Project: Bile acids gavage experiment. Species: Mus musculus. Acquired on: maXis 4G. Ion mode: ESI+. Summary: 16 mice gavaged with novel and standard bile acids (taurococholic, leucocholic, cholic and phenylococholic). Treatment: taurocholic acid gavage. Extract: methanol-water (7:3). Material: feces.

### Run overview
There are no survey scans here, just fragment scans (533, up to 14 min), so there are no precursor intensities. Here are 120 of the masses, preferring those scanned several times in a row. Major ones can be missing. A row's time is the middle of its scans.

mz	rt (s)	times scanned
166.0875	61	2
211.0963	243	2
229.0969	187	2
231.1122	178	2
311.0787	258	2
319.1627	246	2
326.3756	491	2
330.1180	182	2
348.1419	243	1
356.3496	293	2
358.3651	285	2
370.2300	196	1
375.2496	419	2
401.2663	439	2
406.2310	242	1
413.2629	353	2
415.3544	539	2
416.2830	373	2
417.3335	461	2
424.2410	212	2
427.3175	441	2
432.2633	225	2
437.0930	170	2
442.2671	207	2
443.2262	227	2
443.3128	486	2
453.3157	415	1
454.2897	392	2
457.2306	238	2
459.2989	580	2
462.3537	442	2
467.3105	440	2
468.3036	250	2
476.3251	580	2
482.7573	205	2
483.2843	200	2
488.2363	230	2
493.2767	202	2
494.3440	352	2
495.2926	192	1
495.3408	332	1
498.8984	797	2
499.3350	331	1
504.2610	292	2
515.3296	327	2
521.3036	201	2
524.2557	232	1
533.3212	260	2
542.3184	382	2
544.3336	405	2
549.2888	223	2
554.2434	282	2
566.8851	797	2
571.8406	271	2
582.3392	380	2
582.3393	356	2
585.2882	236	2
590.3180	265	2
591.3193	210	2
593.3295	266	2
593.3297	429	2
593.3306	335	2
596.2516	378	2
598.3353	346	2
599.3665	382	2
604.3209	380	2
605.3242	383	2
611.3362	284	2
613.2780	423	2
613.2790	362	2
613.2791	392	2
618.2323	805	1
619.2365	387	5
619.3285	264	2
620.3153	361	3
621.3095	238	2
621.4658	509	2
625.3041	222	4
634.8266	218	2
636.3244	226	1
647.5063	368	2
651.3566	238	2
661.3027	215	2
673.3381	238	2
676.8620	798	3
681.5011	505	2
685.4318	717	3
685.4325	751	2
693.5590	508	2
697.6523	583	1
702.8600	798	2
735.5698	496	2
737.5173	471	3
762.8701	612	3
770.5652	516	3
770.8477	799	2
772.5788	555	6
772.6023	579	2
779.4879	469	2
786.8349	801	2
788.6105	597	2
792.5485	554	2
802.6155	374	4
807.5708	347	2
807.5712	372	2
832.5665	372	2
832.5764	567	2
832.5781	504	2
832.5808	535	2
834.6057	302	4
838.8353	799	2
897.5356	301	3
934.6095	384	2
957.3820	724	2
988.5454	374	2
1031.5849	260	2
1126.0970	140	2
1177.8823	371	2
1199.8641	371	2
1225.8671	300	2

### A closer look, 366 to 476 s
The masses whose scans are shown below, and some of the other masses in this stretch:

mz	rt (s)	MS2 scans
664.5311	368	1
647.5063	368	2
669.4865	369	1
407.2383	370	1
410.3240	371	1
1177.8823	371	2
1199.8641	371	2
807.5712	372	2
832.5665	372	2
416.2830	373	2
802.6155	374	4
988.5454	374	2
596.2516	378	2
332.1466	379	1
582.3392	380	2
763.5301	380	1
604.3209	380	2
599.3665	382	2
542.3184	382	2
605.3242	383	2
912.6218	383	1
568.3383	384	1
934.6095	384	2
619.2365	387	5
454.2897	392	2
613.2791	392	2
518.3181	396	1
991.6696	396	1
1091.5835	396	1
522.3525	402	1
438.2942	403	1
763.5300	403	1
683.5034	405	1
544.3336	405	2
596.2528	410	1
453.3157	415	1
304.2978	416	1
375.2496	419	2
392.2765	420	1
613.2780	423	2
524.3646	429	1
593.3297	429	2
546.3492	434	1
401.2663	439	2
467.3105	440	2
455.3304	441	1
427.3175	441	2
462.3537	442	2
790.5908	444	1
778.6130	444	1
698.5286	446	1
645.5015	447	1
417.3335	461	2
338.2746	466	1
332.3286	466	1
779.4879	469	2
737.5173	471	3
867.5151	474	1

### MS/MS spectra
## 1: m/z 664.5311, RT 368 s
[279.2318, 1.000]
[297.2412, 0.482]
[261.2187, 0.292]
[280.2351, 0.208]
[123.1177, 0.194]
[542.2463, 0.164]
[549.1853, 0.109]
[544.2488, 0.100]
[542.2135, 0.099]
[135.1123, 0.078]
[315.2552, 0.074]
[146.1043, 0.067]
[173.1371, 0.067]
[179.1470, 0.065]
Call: Tentative composition C36H74NO9+. This ion alone may not settle the call. (p = 0.78).
Fragment ions: 315.2552 C18H35O4+; 297.2412 C18H33O3+; 279.2318 C18H31O2+; 123.1177 C9H15+

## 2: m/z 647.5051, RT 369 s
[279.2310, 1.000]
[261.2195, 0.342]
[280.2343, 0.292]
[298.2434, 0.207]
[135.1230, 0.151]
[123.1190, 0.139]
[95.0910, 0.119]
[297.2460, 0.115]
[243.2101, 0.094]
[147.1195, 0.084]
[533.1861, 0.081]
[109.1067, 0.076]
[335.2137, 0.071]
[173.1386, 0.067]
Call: Tentative composition C36H71O9+. A better scan would help confirm this.

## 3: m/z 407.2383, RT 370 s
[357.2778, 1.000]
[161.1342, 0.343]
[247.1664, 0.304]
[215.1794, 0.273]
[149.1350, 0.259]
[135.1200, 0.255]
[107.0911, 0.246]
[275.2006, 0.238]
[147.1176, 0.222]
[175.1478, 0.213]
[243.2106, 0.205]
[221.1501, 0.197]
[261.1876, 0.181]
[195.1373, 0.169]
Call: Neutral losses: C5H8O4 to 275.2006. Small ions: 147.1176 C11H15+. No confident formula. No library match.

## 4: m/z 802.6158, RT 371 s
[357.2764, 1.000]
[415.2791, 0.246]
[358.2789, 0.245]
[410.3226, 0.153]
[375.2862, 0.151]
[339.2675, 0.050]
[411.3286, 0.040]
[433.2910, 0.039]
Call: Composition C48H84NO8+; not identified further. This ion alone may not settle the call.

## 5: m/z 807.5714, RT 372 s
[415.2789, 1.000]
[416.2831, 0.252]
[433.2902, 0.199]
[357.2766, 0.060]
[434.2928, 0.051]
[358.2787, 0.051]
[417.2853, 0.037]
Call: Composition C48H80NaO8+; not identified further. A better scan would help confirm this.

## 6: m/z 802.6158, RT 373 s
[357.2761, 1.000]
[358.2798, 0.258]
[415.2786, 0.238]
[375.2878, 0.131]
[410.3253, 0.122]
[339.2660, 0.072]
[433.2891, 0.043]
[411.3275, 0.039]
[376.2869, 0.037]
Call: Composition C48H84NO8+; not identified further. This ion alone may not settle the call.

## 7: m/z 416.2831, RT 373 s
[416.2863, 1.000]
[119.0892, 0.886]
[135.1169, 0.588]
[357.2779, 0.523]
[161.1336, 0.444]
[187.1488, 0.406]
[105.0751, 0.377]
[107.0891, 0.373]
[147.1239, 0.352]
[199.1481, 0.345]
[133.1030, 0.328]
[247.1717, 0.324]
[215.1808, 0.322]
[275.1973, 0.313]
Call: Tentative composition C24H40NaO4+. The selected precursor is its M+1 isotope peak.

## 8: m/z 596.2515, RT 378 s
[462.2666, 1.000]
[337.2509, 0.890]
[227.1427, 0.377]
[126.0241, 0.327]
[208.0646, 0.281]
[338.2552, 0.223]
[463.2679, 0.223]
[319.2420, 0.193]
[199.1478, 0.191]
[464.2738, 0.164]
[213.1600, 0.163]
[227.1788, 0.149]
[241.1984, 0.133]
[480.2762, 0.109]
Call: Tentatively 3-Sulfocholyltaurine, CC(CCC(=O)NCCS(=O)(=O)O)C1CCC2C3C(O)CC4CC(OS(=O)(=O)O)CCC4(C)C3CC(O)C12C or a related isomer (C26H45NO10S2, [M+H]+). (p = 0.52). Likely class: Steroids and steroid derivatives.
Fragment ions: 337.2509 C24H33O+; 319.2420 C24H31+; 241.1984 C15H29S+; 227.1788 C17H23+; 227.1427 C16H19O+; 208.0646 C7H14NO4S+; 199.1478 C15H19+
Ranked candidates for C26H45NO10S2 [M+H]+: 3-Sulfocholyltaurine, CC(CCC(=O)NCCS(=O)(=O)O)C1CCC2C3C(O)CC4CC(OS(=O)(=O)O)CCC4(C)C3CC(O)C12C, p=0.40; CC(CCC(=O)NCCS(=O)(=O)O)C1CCC2C3C(OS(=O)(=O)O)CC4CC(O)CCC4(C)C3CC(O)C12C, p=0.13; CC(CCC(=O)NCCS(=O)(=O)O)C1CCC2C3C(OS(=O)(=O)O)C(O)C4CC(O)CCC4(C)C3CCC12C, p=0.06; something else, p=0.41

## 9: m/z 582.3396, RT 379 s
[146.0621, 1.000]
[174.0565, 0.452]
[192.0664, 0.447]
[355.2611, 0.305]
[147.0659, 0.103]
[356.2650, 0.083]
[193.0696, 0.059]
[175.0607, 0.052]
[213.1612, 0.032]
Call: Ion C34H48NO7+, likely [M+H]+ of C34H47NO7; structure open. (p = 0.91). Likely class: Steroids and steroid derivatives. A better scan would help confirm this.
Fragment ions: 355.2611 C24H35O2+; 192.0664 C10H10NO3+; 174.0565 C10H8NO2+
Ranked candidates for C34H47NO7 [M+H]+: CC(CCC(=O)O)C1CCC2C3C(O)CC4CC(OC(=O)CC5C(=O)Nc6ccccc65)CCC4(C)C3CC(O)C12C (in silico), p=0.15; something else, p=0.85

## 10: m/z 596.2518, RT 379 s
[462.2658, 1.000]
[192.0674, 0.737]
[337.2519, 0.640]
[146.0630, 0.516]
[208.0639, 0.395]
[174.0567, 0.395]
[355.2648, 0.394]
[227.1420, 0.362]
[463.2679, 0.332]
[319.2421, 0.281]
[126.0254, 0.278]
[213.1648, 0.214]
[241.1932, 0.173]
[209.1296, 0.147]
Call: Tentatively 3-Sulfocholyltaurine, CC(CCC(=O)NCCS(=O)(=O)O)C1CCC2C3C(O)CC4CC(OS(=O)(=O)O)CCC4(C)C3CC(O)C12C or a related isomer (C26H45NO10S2, [M+H]+). (p = 0.51). Likely class: Steroids and steroid derivatives.
Fragment ions: 337.2519 C24H33O+; 319.2421 C24H31+; 227.1420 C16H19O+; 213.1648 C16H21+; 208.0639 C7H14NO4S+; 146.0630 C6H12NOS+
Ranked candidates for C26H45NO10S2 [M+H]+: 3-Sulfocholyltaurine, CC(CCC(=O)NCCS(=O)(=O)O)C1CCC2C3C(O)CC4CC(OS(=O)(=O)O)CCC4(C)C3CC(O)C12C, p=0.35; CC(CCC(=O)NCCS(=O)(=O)O)C1CCC2C3C(OS(=O)(=O)O)CC4CC(O)CCC4(C)C3CC(O)C12C, p=0.09; something else, p=0.56

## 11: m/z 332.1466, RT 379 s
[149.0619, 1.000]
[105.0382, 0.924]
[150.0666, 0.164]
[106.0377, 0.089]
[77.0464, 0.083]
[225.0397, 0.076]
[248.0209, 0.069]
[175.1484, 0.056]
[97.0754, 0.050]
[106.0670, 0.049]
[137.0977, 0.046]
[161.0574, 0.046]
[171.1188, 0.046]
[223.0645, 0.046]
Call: Tentative composition C18H22NO5+. This spectrum alone may not be enough to confirm it. Some main peaks are unassigned, so the spectrum may be mixed.

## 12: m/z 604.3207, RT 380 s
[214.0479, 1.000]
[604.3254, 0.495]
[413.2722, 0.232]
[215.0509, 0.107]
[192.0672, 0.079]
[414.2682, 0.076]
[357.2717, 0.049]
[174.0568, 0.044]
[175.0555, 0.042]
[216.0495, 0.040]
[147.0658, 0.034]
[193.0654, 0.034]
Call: Appears at about the same time as scan 9, and together they fit one molecule, C34H47NO7, as [M+H]+ there and [M+Na]+ here. So this ion is probably C34H47NNaO7+.
Fragment ions: 604.3254 C34H47NNaO7+ (precursor); 214.0479 C10H9NNaO3+; 192.0672 C10H10NO3+
Ranked candidates for C34H47NO7 [M+Na]+: CC(CCC(=O)O)C1CCC2C3C(O)CC4CC(OC(=O)CC5C(=O)Nc6ccccc65)CCC4(C)C3CC(O)C12C (in silico), p=0.12; something else, p=0.88

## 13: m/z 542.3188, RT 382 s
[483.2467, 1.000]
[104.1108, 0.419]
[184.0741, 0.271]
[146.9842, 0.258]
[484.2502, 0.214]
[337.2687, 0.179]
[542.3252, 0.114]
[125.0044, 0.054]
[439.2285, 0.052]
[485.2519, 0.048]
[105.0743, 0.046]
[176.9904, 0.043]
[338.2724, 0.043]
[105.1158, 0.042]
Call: Ion C26H50NNaO7P+, likely [M+Na]+ of C26H50NO7P; structure open. (p = 0.96). Likely class: Glycerophospholipids.
Fragment ions: 542.3252 C26H50NNaO7P+ (precursor); 483.2467 C23H41NaO7P+ (loss of C3H9N); 146.9842 C4H4O4P+

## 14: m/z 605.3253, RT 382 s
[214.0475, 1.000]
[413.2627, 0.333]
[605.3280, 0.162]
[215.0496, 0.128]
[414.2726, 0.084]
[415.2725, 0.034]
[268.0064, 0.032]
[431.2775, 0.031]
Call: Tentative composition C34H47NNaO7+. The selected precursor is its M+1 isotope peak. (p = 0.54)

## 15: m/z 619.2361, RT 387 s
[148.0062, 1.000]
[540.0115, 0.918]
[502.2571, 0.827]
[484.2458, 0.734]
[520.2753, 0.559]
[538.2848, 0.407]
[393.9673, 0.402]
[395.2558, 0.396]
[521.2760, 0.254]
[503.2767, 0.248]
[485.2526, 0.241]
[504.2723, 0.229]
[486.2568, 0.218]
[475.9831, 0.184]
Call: Tentative composition C26H45NNaO10S2+. The selected precursor is its M+1 isotope peak. (p = 0.64)

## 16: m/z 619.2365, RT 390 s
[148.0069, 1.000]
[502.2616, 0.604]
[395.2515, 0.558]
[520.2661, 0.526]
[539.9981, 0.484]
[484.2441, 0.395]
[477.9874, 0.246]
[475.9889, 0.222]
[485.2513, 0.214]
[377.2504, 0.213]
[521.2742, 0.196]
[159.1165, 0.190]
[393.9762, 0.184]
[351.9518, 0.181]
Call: Tentative composition C26H45NNaO10S2+. The selected precursor is its M+1 isotope peak. (p = 0.70)

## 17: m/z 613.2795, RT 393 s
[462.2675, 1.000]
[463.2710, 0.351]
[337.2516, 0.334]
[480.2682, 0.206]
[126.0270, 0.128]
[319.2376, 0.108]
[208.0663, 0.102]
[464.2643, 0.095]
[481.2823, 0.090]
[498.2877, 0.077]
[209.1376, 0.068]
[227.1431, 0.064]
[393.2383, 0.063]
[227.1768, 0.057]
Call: Tentatively 3-Sulfocholyltaurine, CC(CCC(=O)NCCS(=O)(=O)O)C1CCC2C3C(O)CC4CC(OS(=O)(=O)O)CCC4(C)C3CC(O)C12C or a related isomer (C26H45NO10S2, [M+NH4]+). (p = 0.52). Likely class: Steroids and steroid derivatives.
Fragment ions: 481.2823 C23H45O8S+; 464.2643 C25H38NO7+; 462.2675 C22H40NO9+; 319.2376 C19H31N2O2+; 227.1768 C12H23N2O2+; 227.1431 C16H19O+; 208.0663 C10H12N2OS+•
Ranked candidates for C26H45NO10S2 [M+NH4]+: 3-Sulfocholyltaurine, CC(CCC(=O)NCCS(=O)(=O)O)C1CCC2C3C(O)CC4CC(OS(=O)(=O)O)CCC4(C)C3CC(O)C12C, p=0.16; CC(CCC(=O)NCCS(=O)(=O)O)C1CCC2C3C(OS(=O)(=O)O)CC4CC(O)CCC4(C)C3CC(O)C12C, p=0.14; CC(CCC(=O)NCCS(=O)(=O)O)C1CCC2C3C(O)CC4CC(O)CCC4(C)C3CC(OS(=O)(=O)O)C12C (in silico), p=0.03; something else, p=0.67

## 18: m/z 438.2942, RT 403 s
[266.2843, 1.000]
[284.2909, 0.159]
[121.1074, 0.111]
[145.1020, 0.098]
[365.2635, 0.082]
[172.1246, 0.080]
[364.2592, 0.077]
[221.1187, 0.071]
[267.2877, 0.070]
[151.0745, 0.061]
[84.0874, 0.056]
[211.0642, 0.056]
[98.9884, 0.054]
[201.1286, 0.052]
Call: Ion C21H45NO6P+, likely [M+H]+ of C21H44NO6P; structure open. (p = 0.91). Likely class: Glycerophospholipids.
Fragment ions: 364.2592 C18H39NO4P+ (loss of C3H6O2); 266.2843 C18H36N+; 221.1187 C13H17O3+; 201.1286 C14H17O+; 151.0745 C9H11O2+; 145.1020 C11H13+

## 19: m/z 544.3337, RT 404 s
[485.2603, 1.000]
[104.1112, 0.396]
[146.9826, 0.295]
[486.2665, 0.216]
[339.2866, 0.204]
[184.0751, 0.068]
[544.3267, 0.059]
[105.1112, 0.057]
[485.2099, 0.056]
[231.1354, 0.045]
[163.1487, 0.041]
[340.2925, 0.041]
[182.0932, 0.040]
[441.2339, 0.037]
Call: Composition C26H52NNaO7P+; not identified further.

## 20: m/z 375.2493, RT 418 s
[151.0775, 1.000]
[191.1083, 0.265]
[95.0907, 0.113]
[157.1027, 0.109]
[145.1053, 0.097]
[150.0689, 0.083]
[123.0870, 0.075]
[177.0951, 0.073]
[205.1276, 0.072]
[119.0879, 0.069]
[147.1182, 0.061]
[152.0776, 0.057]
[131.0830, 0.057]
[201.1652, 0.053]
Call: Tentative composition C23H35O4+. A better scan would help confirm this. Some main peaks are unassigned, so the spectrum may be mixed.

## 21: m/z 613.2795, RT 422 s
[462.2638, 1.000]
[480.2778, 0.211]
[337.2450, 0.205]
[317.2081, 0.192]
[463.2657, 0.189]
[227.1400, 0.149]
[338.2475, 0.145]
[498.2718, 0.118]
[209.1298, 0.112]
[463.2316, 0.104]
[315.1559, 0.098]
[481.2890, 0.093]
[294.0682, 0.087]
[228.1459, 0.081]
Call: Tentative composition C26H49N2O10S2+. (p = 0.57).
Fragment ions: 480.2778 C22H42NO10+; 338.2475 C23H32NO+; 227.1400 C11H19N2O3+; 209.1298 C11H17N2O2+
Ranked candidates for C26H45NO10S2 [M+NH4]+: 3-Sulfocholyltaurine, CC(CCC(=O)NCCS(=O)(=O)O)C1CCC2C3C(O)CC4CC(OS(=O)(=O)O)CCC4(C)C3CC(O)C12C, p=0.22; something else, p=0.78

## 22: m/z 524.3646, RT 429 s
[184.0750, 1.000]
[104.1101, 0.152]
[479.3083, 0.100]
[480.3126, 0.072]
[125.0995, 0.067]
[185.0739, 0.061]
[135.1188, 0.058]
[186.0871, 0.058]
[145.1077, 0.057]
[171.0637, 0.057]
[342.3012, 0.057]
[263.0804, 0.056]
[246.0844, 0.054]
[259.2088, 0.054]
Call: Composition C26H55NO7P+; not identified further. A better scan would help confirm this. (p = 0.94).
Fragment ions: 480.3126 C23H47NO7P+ (loss of C3H8); 342.3012 C20H40NO3+

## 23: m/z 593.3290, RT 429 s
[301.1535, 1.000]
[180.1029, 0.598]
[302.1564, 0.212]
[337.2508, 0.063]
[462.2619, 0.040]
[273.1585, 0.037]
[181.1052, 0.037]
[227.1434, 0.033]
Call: Ion C33H45N4O6+, likely [M+H]+ of C33H44N4O6; structure open. (p = 0.97). Likely class: Tetrapyrroles and derivatives.
Fragment ions: 180.1029 C10H14NO2+
Ranked candidates for C33H44N4O6 [M+H]+: Urobilinogen, CCC1=C(C)C(Cc2[nH]c(Cc3[nH]c(CC4NC(=O)C(C)=C4CC)c(C)c3CCC(=O)O)c(CCC(=O)O)c2C)NC1=O, p=0.45; something else, p=0.55

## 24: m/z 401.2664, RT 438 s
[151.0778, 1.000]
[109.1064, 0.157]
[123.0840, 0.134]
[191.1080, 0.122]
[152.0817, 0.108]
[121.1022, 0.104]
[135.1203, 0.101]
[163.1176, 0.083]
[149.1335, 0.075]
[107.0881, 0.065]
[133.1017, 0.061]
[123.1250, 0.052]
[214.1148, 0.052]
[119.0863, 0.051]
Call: Ion C25H37O4+, likely [M+H]+ of C25H36O4; structure open. Some main peaks are unassigned, so the spectrum may be mixed.

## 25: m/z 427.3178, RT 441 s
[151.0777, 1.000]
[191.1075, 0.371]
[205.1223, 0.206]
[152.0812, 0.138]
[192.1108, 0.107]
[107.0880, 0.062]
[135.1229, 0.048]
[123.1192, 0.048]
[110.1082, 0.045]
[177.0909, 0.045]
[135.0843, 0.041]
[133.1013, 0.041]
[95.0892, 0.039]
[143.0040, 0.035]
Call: Composition C28H43O3+; not identified further. A better scan would help confirm this. Some main peaks are unassigned, so the spectrum may be mixed.

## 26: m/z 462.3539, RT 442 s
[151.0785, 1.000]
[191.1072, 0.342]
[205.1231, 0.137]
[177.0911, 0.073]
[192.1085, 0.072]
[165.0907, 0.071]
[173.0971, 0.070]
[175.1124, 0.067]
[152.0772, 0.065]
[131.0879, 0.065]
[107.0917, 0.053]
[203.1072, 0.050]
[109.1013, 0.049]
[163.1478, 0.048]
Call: Tentative composition C28H48NO4+. A better scan would help confirm this. Some main peaks are unassigned, so the spectrum may be mixed.

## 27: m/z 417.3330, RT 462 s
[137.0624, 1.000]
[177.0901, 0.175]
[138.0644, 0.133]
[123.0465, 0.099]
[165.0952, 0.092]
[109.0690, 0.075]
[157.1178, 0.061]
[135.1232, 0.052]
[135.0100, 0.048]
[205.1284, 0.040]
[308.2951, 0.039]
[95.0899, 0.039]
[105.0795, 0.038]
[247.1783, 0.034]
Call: Tentative composition C27H45O3+. A better scan would help confirm this. Some main peaks are unassigned, so the spectrum may be mixed.

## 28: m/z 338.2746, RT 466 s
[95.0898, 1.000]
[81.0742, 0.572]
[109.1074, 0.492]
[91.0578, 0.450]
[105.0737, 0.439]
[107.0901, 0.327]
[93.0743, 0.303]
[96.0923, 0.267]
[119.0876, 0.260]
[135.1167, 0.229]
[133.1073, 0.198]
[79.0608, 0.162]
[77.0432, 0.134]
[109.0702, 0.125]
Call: Small ions: 135.1167 C10H15+. No confident formula. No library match.

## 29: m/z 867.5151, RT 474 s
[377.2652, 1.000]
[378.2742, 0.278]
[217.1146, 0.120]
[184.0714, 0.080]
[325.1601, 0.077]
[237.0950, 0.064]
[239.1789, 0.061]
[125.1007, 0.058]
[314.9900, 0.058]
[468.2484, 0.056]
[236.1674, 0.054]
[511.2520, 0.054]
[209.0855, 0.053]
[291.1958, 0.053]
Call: Tentative composition C48H76NaO12+. (p = 0.65).
Fragment ions: 377.2652 C21H38NaO4+; 325.1601 C24H21O+

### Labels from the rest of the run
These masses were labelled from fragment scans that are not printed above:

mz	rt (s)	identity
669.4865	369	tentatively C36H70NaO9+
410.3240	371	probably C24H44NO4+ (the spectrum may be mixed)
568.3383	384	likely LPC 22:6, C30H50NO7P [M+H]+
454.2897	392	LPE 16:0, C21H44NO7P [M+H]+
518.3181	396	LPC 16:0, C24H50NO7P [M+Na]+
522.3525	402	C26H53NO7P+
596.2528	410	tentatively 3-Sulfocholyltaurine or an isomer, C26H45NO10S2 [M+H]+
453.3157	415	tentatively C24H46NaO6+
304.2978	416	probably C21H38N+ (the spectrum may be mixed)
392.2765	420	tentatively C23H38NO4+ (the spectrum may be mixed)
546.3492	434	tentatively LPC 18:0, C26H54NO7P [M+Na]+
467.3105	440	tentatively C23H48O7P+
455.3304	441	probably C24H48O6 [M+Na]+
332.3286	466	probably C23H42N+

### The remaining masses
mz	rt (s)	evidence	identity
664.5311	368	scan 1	tentatively C36H74NO9+
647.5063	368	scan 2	tentatively C36H71O9+
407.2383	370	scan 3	not assigned
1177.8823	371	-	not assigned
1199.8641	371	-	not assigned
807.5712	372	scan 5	probably C48H80NaO8+
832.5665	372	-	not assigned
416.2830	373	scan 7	perhaps an isotope peak of C24H40NaO4+
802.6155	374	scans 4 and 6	probably C48H84NO8+
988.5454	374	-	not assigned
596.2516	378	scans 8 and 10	tentatively 3-Sulfocholyltaurine or an isomer, C26H45NO10S2 [M+H]+
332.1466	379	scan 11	tentatively C18H22NO5+ (the spectrum may be mixed)
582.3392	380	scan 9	probably C34H47NO7 [M+H]+
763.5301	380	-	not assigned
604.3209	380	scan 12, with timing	probably [M+Na]+ of the molecule that gives 582.3392 (C34H47NO7)
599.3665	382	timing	probably [M+NH4]+ of the molecule that gives 582.3392 (C34H47NO7)
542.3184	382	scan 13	probably C26H50NO7P [M+Na]+
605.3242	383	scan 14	perhaps an isotope peak of C34H47NNaO7+
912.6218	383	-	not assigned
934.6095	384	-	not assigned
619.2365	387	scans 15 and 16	perhaps an isotope peak of C26H45NNaO10S2+
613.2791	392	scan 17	tentatively 3-Sulfocholyltaurine or an isomer, C26H45NO10S2 [M+NH4]+
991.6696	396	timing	probably [2M+H]+ of the molecule that gives 518.3181 (LPC 16:0)
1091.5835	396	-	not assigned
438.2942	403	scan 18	probably C21H44NO6P [M+H]+
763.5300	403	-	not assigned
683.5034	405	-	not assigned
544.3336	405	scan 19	probably C26H52NNaO7P+
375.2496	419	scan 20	tentatively C23H35O4+ (the spectrum may be mixed)
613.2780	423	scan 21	tentatively C26H49N2O10S2+
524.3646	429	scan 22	probably C26H55NO7P+
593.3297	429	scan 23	probably C33H44N4O6 [M+H]+
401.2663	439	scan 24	probably C25H36O4 [M+H]+ (the spectrum may be mixed)
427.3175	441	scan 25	probably C28H43O3+ (the spectrum may be mixed)
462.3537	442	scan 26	tentatively C28H48NO4+ (the spectrum may be mixed)
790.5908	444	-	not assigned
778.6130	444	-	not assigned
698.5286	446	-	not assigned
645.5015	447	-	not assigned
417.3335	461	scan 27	tentatively C27H45O3+ (the spectrum may be mixed)
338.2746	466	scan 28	not assigned
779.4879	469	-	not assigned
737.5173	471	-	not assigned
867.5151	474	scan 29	tentatively C48H76NaO12+

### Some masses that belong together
- At 380 s, 3 masses probably come from one molecule, C34H47NO7: 582.3392 [M+H]+, 604.3209 [M+Na]+ and 599.3665 [M+NH4]+.
- At 396 s, 2 masses probably come from one molecule, LPC 16:0 (C24H50NO7P): 518.3181 [M+Na]+ and 991.6696 [2M+H]+.